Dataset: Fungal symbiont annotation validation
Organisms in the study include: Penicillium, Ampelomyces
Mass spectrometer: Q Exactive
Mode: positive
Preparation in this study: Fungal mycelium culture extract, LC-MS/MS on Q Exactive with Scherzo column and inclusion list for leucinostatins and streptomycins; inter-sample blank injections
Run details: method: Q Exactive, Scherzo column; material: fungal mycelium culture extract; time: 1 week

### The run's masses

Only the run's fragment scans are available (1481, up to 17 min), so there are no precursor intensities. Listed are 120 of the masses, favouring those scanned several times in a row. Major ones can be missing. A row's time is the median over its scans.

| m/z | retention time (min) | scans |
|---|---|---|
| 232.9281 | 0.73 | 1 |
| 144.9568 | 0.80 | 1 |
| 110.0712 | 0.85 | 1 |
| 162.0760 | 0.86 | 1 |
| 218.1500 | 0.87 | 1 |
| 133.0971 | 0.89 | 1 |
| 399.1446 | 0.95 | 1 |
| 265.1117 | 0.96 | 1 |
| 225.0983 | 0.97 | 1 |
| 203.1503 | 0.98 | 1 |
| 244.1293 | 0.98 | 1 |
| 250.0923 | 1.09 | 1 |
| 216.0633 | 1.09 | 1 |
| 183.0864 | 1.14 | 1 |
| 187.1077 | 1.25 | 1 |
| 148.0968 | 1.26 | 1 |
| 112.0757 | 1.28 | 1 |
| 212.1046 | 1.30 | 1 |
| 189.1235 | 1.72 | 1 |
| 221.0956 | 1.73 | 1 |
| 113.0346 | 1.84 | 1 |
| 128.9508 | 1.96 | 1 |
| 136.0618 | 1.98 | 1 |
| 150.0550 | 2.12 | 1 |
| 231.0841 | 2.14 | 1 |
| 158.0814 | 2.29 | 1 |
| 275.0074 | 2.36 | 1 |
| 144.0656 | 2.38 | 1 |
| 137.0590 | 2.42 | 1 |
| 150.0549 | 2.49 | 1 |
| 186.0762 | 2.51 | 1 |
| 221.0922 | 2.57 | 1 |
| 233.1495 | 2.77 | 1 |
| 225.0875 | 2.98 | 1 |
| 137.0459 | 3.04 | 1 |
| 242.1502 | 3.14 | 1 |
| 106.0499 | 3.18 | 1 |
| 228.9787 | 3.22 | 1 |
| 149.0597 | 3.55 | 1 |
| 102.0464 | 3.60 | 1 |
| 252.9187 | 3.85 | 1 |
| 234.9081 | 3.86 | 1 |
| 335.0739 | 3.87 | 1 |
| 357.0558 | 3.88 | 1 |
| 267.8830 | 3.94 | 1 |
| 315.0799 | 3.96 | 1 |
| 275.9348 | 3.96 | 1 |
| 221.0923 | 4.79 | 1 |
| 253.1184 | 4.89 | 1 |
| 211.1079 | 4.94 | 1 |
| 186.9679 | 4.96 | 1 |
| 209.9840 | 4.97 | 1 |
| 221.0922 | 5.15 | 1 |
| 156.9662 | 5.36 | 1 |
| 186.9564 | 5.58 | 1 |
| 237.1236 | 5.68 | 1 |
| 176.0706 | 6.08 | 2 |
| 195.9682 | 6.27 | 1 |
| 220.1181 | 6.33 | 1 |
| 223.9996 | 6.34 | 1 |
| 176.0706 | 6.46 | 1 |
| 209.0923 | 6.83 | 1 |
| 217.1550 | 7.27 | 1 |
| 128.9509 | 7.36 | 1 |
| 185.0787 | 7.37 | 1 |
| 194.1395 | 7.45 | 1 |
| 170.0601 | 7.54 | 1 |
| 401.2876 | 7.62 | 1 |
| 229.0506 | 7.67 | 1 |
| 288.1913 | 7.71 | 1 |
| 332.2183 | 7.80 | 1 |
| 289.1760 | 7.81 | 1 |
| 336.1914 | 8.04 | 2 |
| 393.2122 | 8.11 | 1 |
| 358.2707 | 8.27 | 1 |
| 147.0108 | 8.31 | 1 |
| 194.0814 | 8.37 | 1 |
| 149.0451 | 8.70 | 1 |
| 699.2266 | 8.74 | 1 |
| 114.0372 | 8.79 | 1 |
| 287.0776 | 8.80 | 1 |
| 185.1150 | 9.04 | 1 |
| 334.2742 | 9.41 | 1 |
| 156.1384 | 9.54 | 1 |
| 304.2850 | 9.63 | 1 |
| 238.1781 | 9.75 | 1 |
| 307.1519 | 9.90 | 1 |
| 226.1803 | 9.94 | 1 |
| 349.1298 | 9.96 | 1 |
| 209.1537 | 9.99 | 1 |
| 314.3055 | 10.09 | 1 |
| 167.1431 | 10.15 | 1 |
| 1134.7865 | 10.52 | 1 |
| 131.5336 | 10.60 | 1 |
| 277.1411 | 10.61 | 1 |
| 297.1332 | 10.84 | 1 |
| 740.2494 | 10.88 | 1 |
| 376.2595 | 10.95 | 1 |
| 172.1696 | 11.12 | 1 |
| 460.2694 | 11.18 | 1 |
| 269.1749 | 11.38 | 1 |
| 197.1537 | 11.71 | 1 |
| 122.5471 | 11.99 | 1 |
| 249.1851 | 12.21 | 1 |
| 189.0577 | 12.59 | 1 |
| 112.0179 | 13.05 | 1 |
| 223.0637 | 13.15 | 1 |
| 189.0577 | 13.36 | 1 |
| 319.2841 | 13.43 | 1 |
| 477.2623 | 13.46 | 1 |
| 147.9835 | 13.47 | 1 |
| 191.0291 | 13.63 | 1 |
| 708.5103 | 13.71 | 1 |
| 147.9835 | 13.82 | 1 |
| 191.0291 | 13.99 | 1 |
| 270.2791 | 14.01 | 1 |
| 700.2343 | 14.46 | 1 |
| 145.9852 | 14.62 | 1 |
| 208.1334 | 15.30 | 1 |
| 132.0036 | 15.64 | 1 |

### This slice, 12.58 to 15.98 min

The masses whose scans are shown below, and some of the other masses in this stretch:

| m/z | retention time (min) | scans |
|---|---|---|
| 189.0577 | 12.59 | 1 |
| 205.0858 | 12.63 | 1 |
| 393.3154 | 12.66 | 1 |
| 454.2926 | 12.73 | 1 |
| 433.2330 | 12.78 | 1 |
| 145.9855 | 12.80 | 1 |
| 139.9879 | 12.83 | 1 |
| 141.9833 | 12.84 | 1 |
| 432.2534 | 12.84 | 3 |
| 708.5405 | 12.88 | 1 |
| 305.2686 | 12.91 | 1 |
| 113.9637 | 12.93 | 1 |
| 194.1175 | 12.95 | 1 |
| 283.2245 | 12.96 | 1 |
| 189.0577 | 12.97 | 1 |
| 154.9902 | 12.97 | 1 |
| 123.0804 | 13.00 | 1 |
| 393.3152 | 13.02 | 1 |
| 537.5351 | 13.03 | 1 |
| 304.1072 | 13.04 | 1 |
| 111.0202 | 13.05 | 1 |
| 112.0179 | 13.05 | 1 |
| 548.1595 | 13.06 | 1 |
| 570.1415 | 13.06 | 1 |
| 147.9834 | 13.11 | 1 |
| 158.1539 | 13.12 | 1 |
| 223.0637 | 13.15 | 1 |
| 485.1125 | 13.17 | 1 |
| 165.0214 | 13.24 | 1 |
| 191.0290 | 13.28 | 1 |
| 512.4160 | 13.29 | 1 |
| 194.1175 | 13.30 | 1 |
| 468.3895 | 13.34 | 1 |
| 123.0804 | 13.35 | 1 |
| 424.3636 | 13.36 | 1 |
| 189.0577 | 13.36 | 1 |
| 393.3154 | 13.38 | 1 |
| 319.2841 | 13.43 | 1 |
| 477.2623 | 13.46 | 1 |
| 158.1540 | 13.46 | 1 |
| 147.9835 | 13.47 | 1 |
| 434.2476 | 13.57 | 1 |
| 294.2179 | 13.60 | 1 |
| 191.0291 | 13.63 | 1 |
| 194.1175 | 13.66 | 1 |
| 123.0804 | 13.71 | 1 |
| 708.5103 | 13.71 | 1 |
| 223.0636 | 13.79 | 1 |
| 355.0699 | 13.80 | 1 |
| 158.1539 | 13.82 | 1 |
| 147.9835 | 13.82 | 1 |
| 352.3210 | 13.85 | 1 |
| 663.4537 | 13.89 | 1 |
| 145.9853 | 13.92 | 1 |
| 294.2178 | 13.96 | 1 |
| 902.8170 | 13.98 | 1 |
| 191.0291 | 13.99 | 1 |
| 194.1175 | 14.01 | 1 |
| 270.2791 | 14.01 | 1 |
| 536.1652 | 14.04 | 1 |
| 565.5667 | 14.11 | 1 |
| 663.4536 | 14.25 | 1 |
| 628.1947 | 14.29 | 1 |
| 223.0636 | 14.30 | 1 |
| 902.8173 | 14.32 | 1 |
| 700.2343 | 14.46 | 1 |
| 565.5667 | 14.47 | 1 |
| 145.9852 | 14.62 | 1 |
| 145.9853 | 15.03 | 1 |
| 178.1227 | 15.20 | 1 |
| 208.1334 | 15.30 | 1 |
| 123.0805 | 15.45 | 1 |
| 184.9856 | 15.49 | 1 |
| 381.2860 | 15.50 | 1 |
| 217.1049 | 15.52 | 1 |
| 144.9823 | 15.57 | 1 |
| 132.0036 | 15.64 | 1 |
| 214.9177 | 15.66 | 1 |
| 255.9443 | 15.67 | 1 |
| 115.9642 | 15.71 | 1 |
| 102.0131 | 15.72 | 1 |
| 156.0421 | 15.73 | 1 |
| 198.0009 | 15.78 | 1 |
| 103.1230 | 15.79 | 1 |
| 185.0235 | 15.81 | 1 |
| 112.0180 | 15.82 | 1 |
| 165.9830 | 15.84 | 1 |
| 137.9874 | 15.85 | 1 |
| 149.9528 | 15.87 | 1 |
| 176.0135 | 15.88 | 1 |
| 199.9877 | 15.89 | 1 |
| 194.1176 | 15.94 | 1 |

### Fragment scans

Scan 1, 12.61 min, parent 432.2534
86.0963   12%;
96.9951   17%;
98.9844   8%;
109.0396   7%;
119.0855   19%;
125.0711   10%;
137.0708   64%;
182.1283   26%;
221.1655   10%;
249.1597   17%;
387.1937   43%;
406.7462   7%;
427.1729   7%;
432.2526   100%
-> By mass alone: 137.0708 C7H9N2O+, 125.0711 C6H9N2O+, 119.0855 C9H11+, 109.0396 C5H5N2O+, 86.0963 C5H12N+. Possible markers: 86.0963 (leucine or isoleucine immonium). Candidate ion formulas, none certain: C20H38N3O5S+ 0.26. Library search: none.

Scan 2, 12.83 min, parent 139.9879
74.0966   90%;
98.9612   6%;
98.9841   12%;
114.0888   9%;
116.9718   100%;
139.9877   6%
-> Reads as inorganic or metal-containing ion. This scan alone may not settle the call.

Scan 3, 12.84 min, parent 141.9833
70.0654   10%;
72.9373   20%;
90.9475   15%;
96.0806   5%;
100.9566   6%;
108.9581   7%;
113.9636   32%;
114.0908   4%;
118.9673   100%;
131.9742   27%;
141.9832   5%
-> Reads as inorganic or metal-containing ion.

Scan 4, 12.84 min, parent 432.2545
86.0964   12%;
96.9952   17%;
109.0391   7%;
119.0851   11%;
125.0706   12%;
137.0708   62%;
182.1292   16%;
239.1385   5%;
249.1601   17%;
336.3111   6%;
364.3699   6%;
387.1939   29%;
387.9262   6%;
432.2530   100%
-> By mass alone: 137.0708 C7H9N2O+, 125.0706 C6H9N2O+, 119.0851 C9H11+, 86.0964 C5H12N+. Possible markers: 86.0964 (leucine or isoleucine immonium). No formula scored well. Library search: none.

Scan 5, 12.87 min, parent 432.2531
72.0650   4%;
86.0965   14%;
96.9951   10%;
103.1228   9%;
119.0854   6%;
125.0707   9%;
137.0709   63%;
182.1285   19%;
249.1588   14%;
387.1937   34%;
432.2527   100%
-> By mass alone: 137.0709 C7H9N2O+, 125.0707 C6H9N2O+, 119.0854 C9H11+, 103.1228 C5H15N2+, 86.0965 C5H12N+. Possible markers: 86.0965 (leucine or isoleucine immonium). Candidate ion formulas, none certain: C20H38N3O5S+ 0.29. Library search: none.

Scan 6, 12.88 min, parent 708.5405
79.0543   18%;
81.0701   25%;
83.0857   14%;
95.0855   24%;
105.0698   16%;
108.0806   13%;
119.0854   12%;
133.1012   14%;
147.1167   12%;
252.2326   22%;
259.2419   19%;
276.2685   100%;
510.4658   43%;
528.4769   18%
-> C41H74NO8+; most likely C41H73NO8 as [M+H]+. No structure assigned.
Assigned peaks: m/z 79.0543 C6H7+ | m/z 81.0701 C6H9+ | m/z 83.0857 C6H11+ | m/z 95.0855 C7H11+ | m/z 105.0698 C8H9+ | m/z 108.0806 C7H10N+ | m/z 119.0854 C9H11+ | m/z 133.1012 C10H13+ | m/z 147.1167 C11H15+ | m/z 252.2326 C16H30NO+ | m/z 259.2419 C19H31+ | m/z 276.2685 C19H34N+ | m/z 510.4658 C35H60NO+ | m/z 528.4769 C35H62NO2+

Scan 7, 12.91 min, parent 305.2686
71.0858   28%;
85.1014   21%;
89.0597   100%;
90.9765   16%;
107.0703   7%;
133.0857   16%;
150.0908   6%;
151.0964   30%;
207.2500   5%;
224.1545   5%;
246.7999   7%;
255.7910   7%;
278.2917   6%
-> Tentatively 2-[2-(2-undecoxyethoxy)ethoxy]ethanol, CCCCCCCCCCCOCCOCCOCCO or a related isomer (C17H36O4, [M+H]+).
Assigned peaks: m/z 71.0858 C5H11+ | m/z 85.1014 C6H13+ | m/z 107.0703 C4H11O3+ | m/z 151.0964 C6H15O4+

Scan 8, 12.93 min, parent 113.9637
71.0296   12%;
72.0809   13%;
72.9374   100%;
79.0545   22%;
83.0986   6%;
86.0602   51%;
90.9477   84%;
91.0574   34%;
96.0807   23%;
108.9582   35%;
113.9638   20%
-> Probably not a sample metabolite as such: iron adduct ion, FeC2H4NO+.

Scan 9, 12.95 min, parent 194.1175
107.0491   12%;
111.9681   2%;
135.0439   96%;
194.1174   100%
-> Ion formula C11H16NO2+; adduct and structure open.
Assigned peaks: m/z 107.0491 C7H7O+ | m/z 135.0439 C8H7O2+ | m/z 194.1174 C11H16NO2+ precursor

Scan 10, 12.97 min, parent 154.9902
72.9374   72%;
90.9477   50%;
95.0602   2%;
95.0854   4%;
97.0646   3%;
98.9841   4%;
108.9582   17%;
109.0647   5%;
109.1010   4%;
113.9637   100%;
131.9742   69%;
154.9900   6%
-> Reads as inorganic or metal-containing ion.

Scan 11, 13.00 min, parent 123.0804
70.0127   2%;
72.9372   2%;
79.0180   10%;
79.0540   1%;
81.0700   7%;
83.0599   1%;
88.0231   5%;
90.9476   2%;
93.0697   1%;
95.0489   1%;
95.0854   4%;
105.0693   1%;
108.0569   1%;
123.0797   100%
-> C8H11O+; most likely C8H10O as [M+H]+. No structure assigned.
Assigned peaks: m/z 79.0180 C5H3O+ | m/z 79.0540 C6H7+ | m/z 81.0700 C6H9+ | m/z 93.0697 C7H9+ | m/z 95.0489 C6H7O+ | m/z 95.0854 C7H11+ | m/z 105.0693 C8H9+ | m/z 123.0797 C8H11O+ precursor
Possible structures for C8H10O [M+H]+ (probability): 4-Ethylphenol, CCc1ccc(O)cc1: 0.13 | 1-Phenylethanol, CC(O)c1ccccc1: 0.05 | 2-Methylbenzyl alcohol, Cc1ccccc1CO: 0.04 | 2,6-Xylenol, Cc1cccc(C)c1O: 0.03 | none of these: 0.75

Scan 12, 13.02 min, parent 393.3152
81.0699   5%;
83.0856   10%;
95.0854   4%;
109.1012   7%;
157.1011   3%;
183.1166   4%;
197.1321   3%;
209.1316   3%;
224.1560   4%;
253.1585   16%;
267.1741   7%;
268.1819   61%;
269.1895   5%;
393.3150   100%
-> [M+H]+ of C28H40O; best candidate, uncertain: Ergosta-4,6,8(14),22-tetraen-3-one, CC(C)C(C)C=CC(C)C1CCC2=C3C=CC4=CC(=O)CCC4(C)C3CCC21C.
Assigned peaks: m/z 81.0699 C6H9+ | m/z 83.0856 C6H11+ | m/z 95.0854 C7H11+ | m/z 109.1012 C8H13+ | m/z 157.1011 C12H13+ | m/z 183.1166 C14H15+ | m/z 197.1321 C15H17+ | m/z 209.1316 C16H17+ | m/z 253.1585 C18H21O+ | m/z 267.1741 C19H23O+ | m/z 268.1819 C19H24O+• | m/z 269.1895 C19H25O+ | m/z 393.3150 C28H41O+ precursor
Possible structures for C28H40O [M+H]+ (probability): Ergosta-4,6,8(14),22-tetraen-3-one, CC(C)C(C)C=CC(C)C1CCC2=C3C=CC4=CC(=O)CCC4(C)C3CCC21C: 0.64 | none of these: 0.36

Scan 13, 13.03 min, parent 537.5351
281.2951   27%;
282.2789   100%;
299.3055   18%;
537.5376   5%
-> Likely N-[2-(hexadecanoylamino)ethyl]hexadecanamide, CCCCCCCCCCCCCCCC(=O)NCCNC(=O)CCCCCCCCCCCCCCC or a close isomer (C34H68N2O2, [M+H]+).
Assigned peaks: m/z 281.2951 C18H37N2+ | m/z 282.2789 C18H36NO+ | m/z 299.3055 C18H39N2O+ | m/z 537.5376 C34H69N2O2+ precursor

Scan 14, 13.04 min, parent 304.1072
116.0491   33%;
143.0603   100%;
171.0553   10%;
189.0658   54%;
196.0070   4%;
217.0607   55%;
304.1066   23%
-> By mass alone: 143.0603 C9H7N2+, 116.0491 C8H6N+. No formula scored well. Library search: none.

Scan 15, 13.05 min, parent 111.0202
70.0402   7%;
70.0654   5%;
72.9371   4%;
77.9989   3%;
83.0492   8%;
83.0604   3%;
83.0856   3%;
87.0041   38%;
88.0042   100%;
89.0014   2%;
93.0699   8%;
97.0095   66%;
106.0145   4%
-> No formula scored well. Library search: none.

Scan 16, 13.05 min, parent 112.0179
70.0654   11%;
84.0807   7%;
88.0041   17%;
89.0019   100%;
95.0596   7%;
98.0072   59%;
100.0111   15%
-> No formula scored well. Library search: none.

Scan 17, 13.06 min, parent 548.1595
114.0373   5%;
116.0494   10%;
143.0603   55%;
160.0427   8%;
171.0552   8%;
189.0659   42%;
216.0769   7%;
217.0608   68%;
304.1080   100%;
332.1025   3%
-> C27H26N5O6S+; most likely C27H25N5O6S as [M+H]+. No structure assigned. Class: Peptidomimetics.
Assigned peaks: m/z 114.0373 C5H8NS+ | m/z 116.0494 C8H6N+ | m/z 143.0603 C9H7N2+ | m/z 160.0427 C6H10NO2S+ | m/z 189.0659 C10H9N2O2+
Possible structures for C27H25N5O6S [M+H]+ (probability): CC1(C)SC2C(NC(=O)C(NC(=O)c3cnc(-c4ccccc4)[nH]c3=O)c3ccccc3)C(=O)N2C1C(=O)O (in silico): 0.12 | none of these: 0.88

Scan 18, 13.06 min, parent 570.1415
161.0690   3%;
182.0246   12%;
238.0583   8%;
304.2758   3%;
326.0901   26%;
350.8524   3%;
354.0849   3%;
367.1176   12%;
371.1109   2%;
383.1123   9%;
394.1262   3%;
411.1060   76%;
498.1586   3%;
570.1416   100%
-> Appears at about the same time as scan 17, and the two masses fit one molecule, C27H25N5O6S, as [M+H]+ there and [M+Na]+ here. So this ion is probably C27H25N5NaO6S+.
Assigned peaks: m/z 161.0690 C7H10N2NaO+ | m/z 570.1416 C27H25N5NaO6S+ precursor

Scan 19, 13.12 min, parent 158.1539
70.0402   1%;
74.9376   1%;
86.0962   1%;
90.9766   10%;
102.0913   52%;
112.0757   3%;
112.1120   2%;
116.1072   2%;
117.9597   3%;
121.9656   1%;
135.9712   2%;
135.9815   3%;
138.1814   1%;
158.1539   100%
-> C9H20NO+; most likely C9H19NO as [M+H]+. No structure assigned.
Assigned peaks: m/z 102.0913 C5H12NO+ | m/z 112.1120 C7H14N+ | m/z 158.1539 C9H20NO+ precursor

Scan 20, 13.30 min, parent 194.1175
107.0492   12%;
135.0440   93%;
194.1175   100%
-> Ion formula C11H16NO2+; adduct and structure open.
Assigned peaks: m/z 107.0492 C7H7O+ | m/z 135.0440 C8H7O2+ | m/z 194.1175 C11H16NO2+ precursor

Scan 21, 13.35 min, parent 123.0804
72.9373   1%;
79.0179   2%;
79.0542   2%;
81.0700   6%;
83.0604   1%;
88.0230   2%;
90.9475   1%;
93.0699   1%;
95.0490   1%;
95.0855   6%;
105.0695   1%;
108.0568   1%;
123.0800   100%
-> C8H11O+; most likely C8H10O as [M+H]+. No structure assigned.
Assigned peaks: m/z 79.0179 C5H3O+ | m/z 79.0542 C6H7+ | m/z 81.0700 C6H9+ | m/z 93.0699 C7H9+ | m/z 95.0490 C6H7O+ | m/z 95.0855 C7H11+ | m/z 105.0695 C8H9+ | m/z 108.0568 C7H8O+• | m/z 123.0800 C8H11O+ precursor
Possible structures for C8H10O [M+H]+ (probability): 4-Ethylphenol, CCc1ccc(O)cc1: 0.13 | 1-Phenylethanol, CC(O)c1ccccc1: 0.05 | 2-Methylbenzyl alcohol, Cc1ccccc1CO: 0.04 | 2,6-Xylenol, Cc1cccc(C)c1O: 0.03 | none of these: 0.75

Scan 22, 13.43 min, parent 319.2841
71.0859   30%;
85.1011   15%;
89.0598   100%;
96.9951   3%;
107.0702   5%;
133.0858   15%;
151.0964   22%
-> Level 2: Triethylene Glycol Monododecyl Ether | C18H38O4 | [M+H]+ | O(CCOCCO)CCOCCCCCCCCCCCC The spectrum does not place double bonds or branches.
Assigned peaks: m/z 71.0859 C5H11+ | m/z 85.1011 C6H13+ | m/z 107.0702 C4H11O3+ | m/z 151.0964 C6H15O4+

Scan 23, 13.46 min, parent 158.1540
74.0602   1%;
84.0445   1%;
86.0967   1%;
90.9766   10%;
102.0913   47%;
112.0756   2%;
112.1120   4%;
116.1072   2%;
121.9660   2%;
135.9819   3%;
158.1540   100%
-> C9H20NO+; most likely C9H19NO as [M+H]+. No structure assigned.
Assigned peaks: m/z 102.0913 C5H12NO+ | m/z 112.1120 C7H14N+ | m/z 116.1072 C6H14NO+ | m/z 158.1540 C9H20NO+ precursor
Possible structures for C9H19NO [M+H]+ (probability): 3-methyl-N-(2-methylpropyl)butanamide, CC(C)CNC(=O)CC(C)C: 0.04 | N,N-dibutylformamide, CCCCN(C=O)CCCC: 0.04 | N-(2-methylpropyl)pentanamide, CCCCC(=O)NCC(C)C: 0.04 | none of these: 0.88

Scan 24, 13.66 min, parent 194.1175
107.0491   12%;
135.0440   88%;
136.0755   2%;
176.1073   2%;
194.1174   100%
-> Ion formula C11H16NO2+; adduct and structure open.
Assigned peaks: m/z 107.0491 C7H7O+ | m/z 135.0440 C8H7O2+ | m/z 194.1174 C11H16NO2+ precursor

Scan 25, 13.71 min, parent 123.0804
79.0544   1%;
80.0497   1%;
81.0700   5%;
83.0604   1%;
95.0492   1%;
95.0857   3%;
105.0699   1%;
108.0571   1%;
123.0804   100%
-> Ion formula C8H11O+; adduct and structure open.
Assigned peaks: m/z 79.0544 C6H7+ | m/z 81.0700 C6H9+ | m/z 95.0492 C6H7O+ | m/z 95.0857 C7H11+ | m/z 105.0699 C8H9+ | m/z 108.0571 C7H8O+• | m/z 123.0804 C8H11O+ precursor

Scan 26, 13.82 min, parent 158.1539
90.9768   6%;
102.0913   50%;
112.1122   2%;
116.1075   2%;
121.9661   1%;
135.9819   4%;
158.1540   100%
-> C9H20NO+; most likely C9H19NO as [M+H]+. No structure assigned.
Assigned peaks: m/z 102.0913 C5H12NO+ | m/z 112.1122 C7H14N+ | m/z 158.1540 C9H20NO+ precursor

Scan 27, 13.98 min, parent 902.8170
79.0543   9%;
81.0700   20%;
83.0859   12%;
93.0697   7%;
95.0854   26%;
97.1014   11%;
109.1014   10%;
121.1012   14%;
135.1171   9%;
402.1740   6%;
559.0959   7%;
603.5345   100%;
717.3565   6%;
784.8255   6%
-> Lipid: TG 54:3 (C57H104O6, [M+NH4]+).
Assigned peaks: m/z 79.0543 C6H7+ | m/z 81.0700 C6H9+ | m/z 83.0859 C6H11+ | m/z 93.0697 C7H9+ | m/z 95.0854 C7H11+ | m/z 97.1014 C7H13+ | m/z 109.1014 C8H13+ | m/z 121.1012 C9H13+ | m/z 135.1171 C10H15+ | m/z 603.5345 C39H71O4+ | m/z 784.8255 C54H106NO+

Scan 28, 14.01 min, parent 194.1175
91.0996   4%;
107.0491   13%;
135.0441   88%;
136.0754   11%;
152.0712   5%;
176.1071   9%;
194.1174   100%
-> Ion formula C11H16NO2+; adduct and structure open.
Assigned peaks: m/z 107.0491 C7H7O+ | m/z 135.0441 C8H7O2+ | m/z 136.0754 C8H10NO+ | m/z 152.0712 C8H10NO2+ | m/z 176.1071 C11H14NO+ | m/z 194.1174 C11H16NO2+ precursor
Possible structures (probability): isoproterenol, CC(C)NCC(O)c1ccc(O)c(O)c1 as [M+H-H2O]+: 0.14 | 2-phenyl-2-(propan-2-ylamino)acetic acid, CC(C)NC(C(=O)O)c1ccccc1 as [M+H]+: 0.06 | (4-carboxyphenyl)methyl-trimethylazanium, C[N+](C)(C)Cc1ccc(C(=O)O)cc1 as [M]+: 0.05 | 2-phenyl-2-(propylamino)acetic acid, CCCNC(C(=O)O)c1ccccc1 as [M+H]+: 0.04 | none of these: 0.71

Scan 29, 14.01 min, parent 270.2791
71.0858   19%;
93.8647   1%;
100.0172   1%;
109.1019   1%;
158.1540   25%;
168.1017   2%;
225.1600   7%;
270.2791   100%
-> Ion formula C17H36NO+; adduct and structure open.
Assigned peaks: m/z 71.0858 C5H11+ | m/z 109.1019 C8H13+ | m/z 158.1540 C9H20NO+ | m/z 270.2791 C17H36NO+ precursor

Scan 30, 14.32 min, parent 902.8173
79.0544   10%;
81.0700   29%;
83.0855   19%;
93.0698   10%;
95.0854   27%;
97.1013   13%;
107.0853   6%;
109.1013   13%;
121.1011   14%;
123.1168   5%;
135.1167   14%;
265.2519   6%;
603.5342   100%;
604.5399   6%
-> Level 3: TG 54:3 | C57H104O6 | [M+NH4]+.
Assigned peaks: m/z 79.0544 C6H7+ | m/z 81.0700 C6H9+ | m/z 83.0855 C6H11+ | m/z 93.0698 C7H9+ | m/z 95.0854 C7H11+ | m/z 97.1013 C7H13+ | m/z 107.0853 C8H11+ | m/z 109.1013 C8H13+ | m/z 121.1011 C9H13+ | m/z 123.1168 C9H15+ | m/z 135.1167 C10H15+ | m/z 265.2519 C18H33O+ | m/z 603.5342 C39H71O4+

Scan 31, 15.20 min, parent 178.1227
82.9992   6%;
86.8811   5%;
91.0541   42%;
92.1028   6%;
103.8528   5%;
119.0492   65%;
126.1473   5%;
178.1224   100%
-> Ion formula C11H16NO+; adduct and structure open.
Assigned peaks: m/z 91.0541 C7H7+ | m/z 119.0492 C8H7O+ | m/z 178.1224 C11H16NO+ precursor

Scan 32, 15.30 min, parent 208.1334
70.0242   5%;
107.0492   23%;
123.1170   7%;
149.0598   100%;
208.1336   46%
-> Ion formula C12H18NO2+; adduct and structure open.
Assigned peaks: m/z 107.0492 C7H7O+ | m/z 123.1170 C9H15+ | m/z 149.0598 C9H9O2+ | m/z 208.1336 C12H18NO2+ precursor

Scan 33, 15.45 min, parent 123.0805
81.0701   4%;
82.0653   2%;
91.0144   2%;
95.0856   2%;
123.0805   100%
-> Ion formula C8H11O+; adduct and structure open.
Assigned peaks: m/z 81.0701 C6H9+ | m/z 95.0856 C7H11+ | m/z 123.0805 C8H11O+ precursor

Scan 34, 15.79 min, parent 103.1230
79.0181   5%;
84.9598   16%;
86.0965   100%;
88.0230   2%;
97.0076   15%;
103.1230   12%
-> C5H15N2+; most likely C5H14N2 as [M+H]+. No structure assigned.
Assigned peaks: m/z 86.0965 C5H12N+ | m/z 103.1230 C5H15N2+ precursor
Possible structures for C5H14N2 [M+H]+ (probability): Cadaverine, NCCCCCN: 0.32 | Dimethylaminopropylamine, CN(C)CCCN: 0.06 | none of these: 0.62

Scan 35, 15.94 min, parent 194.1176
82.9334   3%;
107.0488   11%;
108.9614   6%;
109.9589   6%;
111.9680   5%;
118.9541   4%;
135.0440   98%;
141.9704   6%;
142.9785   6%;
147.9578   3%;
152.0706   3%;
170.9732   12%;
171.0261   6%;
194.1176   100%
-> Ion formula C11H16NO2+; adduct and structure open.
Assigned peaks: m/z 107.0488 C7H7O+ | m/z 135.0440 C8H7O2+ | m/z 194.1176 C11H16NO2+ precursor
Possible structures for C11H16NO2 [M]+ (probability): (4-carboxyphenyl)methyl-trimethylazanium, C[N+](C)(C)Cc1ccc(C(=O)O)cc1: 0.49 | none of these: 0.51

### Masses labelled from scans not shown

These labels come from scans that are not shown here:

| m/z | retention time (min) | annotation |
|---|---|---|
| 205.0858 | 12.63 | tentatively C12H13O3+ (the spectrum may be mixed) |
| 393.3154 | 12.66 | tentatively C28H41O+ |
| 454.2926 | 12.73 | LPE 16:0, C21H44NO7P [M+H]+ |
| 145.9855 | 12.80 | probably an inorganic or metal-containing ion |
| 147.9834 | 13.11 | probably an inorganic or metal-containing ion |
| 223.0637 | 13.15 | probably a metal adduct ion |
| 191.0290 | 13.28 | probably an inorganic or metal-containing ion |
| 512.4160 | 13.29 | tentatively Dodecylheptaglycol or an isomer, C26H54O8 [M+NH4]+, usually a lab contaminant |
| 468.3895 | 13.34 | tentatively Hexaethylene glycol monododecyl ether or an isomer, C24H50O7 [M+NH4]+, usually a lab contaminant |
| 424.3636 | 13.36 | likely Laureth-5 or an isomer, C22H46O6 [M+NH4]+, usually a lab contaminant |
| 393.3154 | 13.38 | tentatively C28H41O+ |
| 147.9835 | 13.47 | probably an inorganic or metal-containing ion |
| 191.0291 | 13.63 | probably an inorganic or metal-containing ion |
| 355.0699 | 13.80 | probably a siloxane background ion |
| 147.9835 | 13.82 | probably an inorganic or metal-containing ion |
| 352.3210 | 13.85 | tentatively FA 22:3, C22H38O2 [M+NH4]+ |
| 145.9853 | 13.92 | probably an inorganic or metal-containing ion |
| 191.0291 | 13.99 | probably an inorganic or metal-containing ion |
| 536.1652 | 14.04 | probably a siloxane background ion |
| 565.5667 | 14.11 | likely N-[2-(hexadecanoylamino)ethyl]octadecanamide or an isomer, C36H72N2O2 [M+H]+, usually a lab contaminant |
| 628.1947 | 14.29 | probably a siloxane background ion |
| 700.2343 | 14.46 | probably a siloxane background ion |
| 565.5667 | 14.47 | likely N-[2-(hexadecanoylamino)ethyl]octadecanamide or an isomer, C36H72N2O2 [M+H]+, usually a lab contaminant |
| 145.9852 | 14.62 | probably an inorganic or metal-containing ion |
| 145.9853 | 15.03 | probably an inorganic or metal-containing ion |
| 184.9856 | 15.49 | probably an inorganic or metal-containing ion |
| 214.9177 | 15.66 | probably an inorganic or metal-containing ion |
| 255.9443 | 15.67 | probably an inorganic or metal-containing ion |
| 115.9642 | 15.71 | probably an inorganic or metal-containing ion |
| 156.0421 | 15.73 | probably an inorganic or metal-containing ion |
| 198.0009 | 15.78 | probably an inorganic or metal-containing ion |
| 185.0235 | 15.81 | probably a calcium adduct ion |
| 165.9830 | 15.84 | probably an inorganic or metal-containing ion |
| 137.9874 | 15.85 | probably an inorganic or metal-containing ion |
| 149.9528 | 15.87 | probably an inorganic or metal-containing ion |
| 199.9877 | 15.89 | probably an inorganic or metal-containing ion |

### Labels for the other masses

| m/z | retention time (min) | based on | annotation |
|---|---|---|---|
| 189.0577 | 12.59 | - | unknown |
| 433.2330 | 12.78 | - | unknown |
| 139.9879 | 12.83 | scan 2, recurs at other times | probably an inorganic or metal-containing ion (perhaps background, or a peak's tail) |
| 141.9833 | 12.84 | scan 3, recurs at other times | probably an inorganic or metal-containing ion (perhaps background, or a peak's tail) |
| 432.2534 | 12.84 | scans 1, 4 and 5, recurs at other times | unknown (perhaps background, or a peak's tail) |
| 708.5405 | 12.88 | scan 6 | probably C41H73NO8 [M+H]+ |
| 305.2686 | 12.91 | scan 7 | tentatively 2-[2-(2-undecoxyethoxy)ethoxy]ethanol or an isomer, C17H36O4 [M+H]+, usually a lab contaminant |
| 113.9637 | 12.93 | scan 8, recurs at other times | probably an iron adduct ion (perhaps background, or a peak's tail) |
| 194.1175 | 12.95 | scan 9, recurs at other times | C11H16NO2+ (perhaps background, or a peak's tail) |
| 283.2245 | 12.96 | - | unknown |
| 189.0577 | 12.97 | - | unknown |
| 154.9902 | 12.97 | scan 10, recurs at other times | probably an inorganic or metal-containing ion (perhaps background, or a peak's tail) |
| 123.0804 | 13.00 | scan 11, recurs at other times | probably C8H10O [M+H]+ (perhaps background, or a peak's tail) |
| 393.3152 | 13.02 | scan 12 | tentatively Ergosta-4,6,8(14),22-tetraen-3-one, C28H40O [M+H]+ |
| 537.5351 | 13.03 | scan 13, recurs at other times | likely N-[2-(hexadecanoylamino)ethyl]hexadecanamide or an isomer, C34H68N2O2 [M+H]+, usually a lab contaminant (perhaps background, or a peak's tail) |
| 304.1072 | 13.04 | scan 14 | unknown |
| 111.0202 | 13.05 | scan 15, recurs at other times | unknown (perhaps background, or a peak's tail) |
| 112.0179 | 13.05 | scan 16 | unknown |
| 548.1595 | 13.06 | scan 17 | probably C27H25N5O6S [M+H]+ |
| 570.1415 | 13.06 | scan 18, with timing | probably [M+Na]+ of the molecule that gives 548.1595 (C27H25N5O6S) |
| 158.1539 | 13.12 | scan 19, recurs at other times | probably C9H19NO [M+H]+ (perhaps background, or a peak's tail) |
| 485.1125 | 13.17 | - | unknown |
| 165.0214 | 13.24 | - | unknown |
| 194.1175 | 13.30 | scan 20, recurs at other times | C11H16NO2+ (perhaps background, or a peak's tail) |
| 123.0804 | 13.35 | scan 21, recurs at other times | probably C8H10O [M+H]+ (perhaps background, or a peak's tail) |
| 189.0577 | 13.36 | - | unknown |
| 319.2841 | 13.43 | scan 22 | putatively Triethylene Glycol Monododecyl Ether or an isomer, C18H38O4 [M+H]+, usually a lab contaminant |
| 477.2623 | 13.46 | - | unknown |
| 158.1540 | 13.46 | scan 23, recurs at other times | probably C9H19NO [M+H]+ (perhaps background, or a peak's tail) |
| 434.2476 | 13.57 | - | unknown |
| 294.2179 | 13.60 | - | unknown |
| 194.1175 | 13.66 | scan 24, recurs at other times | C11H16NO2+ (perhaps background, or a peak's tail) |
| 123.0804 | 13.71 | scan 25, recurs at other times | C8H11O+ (perhaps background, or a peak's tail) |
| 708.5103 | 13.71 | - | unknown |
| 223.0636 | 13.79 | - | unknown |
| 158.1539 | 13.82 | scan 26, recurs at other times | probably C9H19NO [M+H]+ (perhaps background, or a peak's tail) |
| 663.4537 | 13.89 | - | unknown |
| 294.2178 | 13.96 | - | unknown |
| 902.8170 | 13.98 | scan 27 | TG 54:3, C57H104O6 [M+NH4]+ |
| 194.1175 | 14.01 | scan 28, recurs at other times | C11H16NO2+ (perhaps background, or a peak's tail) |
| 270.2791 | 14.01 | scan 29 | C17H36NO+ |
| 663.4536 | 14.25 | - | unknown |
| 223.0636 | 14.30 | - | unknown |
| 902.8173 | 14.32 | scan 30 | TG 54:3, C57H104O6 [M+NH4]+ |
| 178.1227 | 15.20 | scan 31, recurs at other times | C11H16NO+ (perhaps background, or a peak's tail) |
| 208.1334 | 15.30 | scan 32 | C12H18NO2+ |
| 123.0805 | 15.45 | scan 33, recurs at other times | C8H11O+ (perhaps background, or a peak's tail) |
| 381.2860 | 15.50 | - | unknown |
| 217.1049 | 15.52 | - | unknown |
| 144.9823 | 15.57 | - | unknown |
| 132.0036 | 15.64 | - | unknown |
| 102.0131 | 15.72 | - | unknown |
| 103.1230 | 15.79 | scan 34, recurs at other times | probably C5H14N2 [M+H]+ (perhaps background, or a peak's tail) |
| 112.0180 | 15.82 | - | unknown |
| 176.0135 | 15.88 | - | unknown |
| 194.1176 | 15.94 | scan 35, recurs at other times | C11H16NO2+ (perhaps background, or a peak's tail) |

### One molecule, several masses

- At 13.06 min, 2 masses probably come from one molecule, C27H25N5O6S: 548.1595 [M+H]+ and 570.1415 [M+Na]+.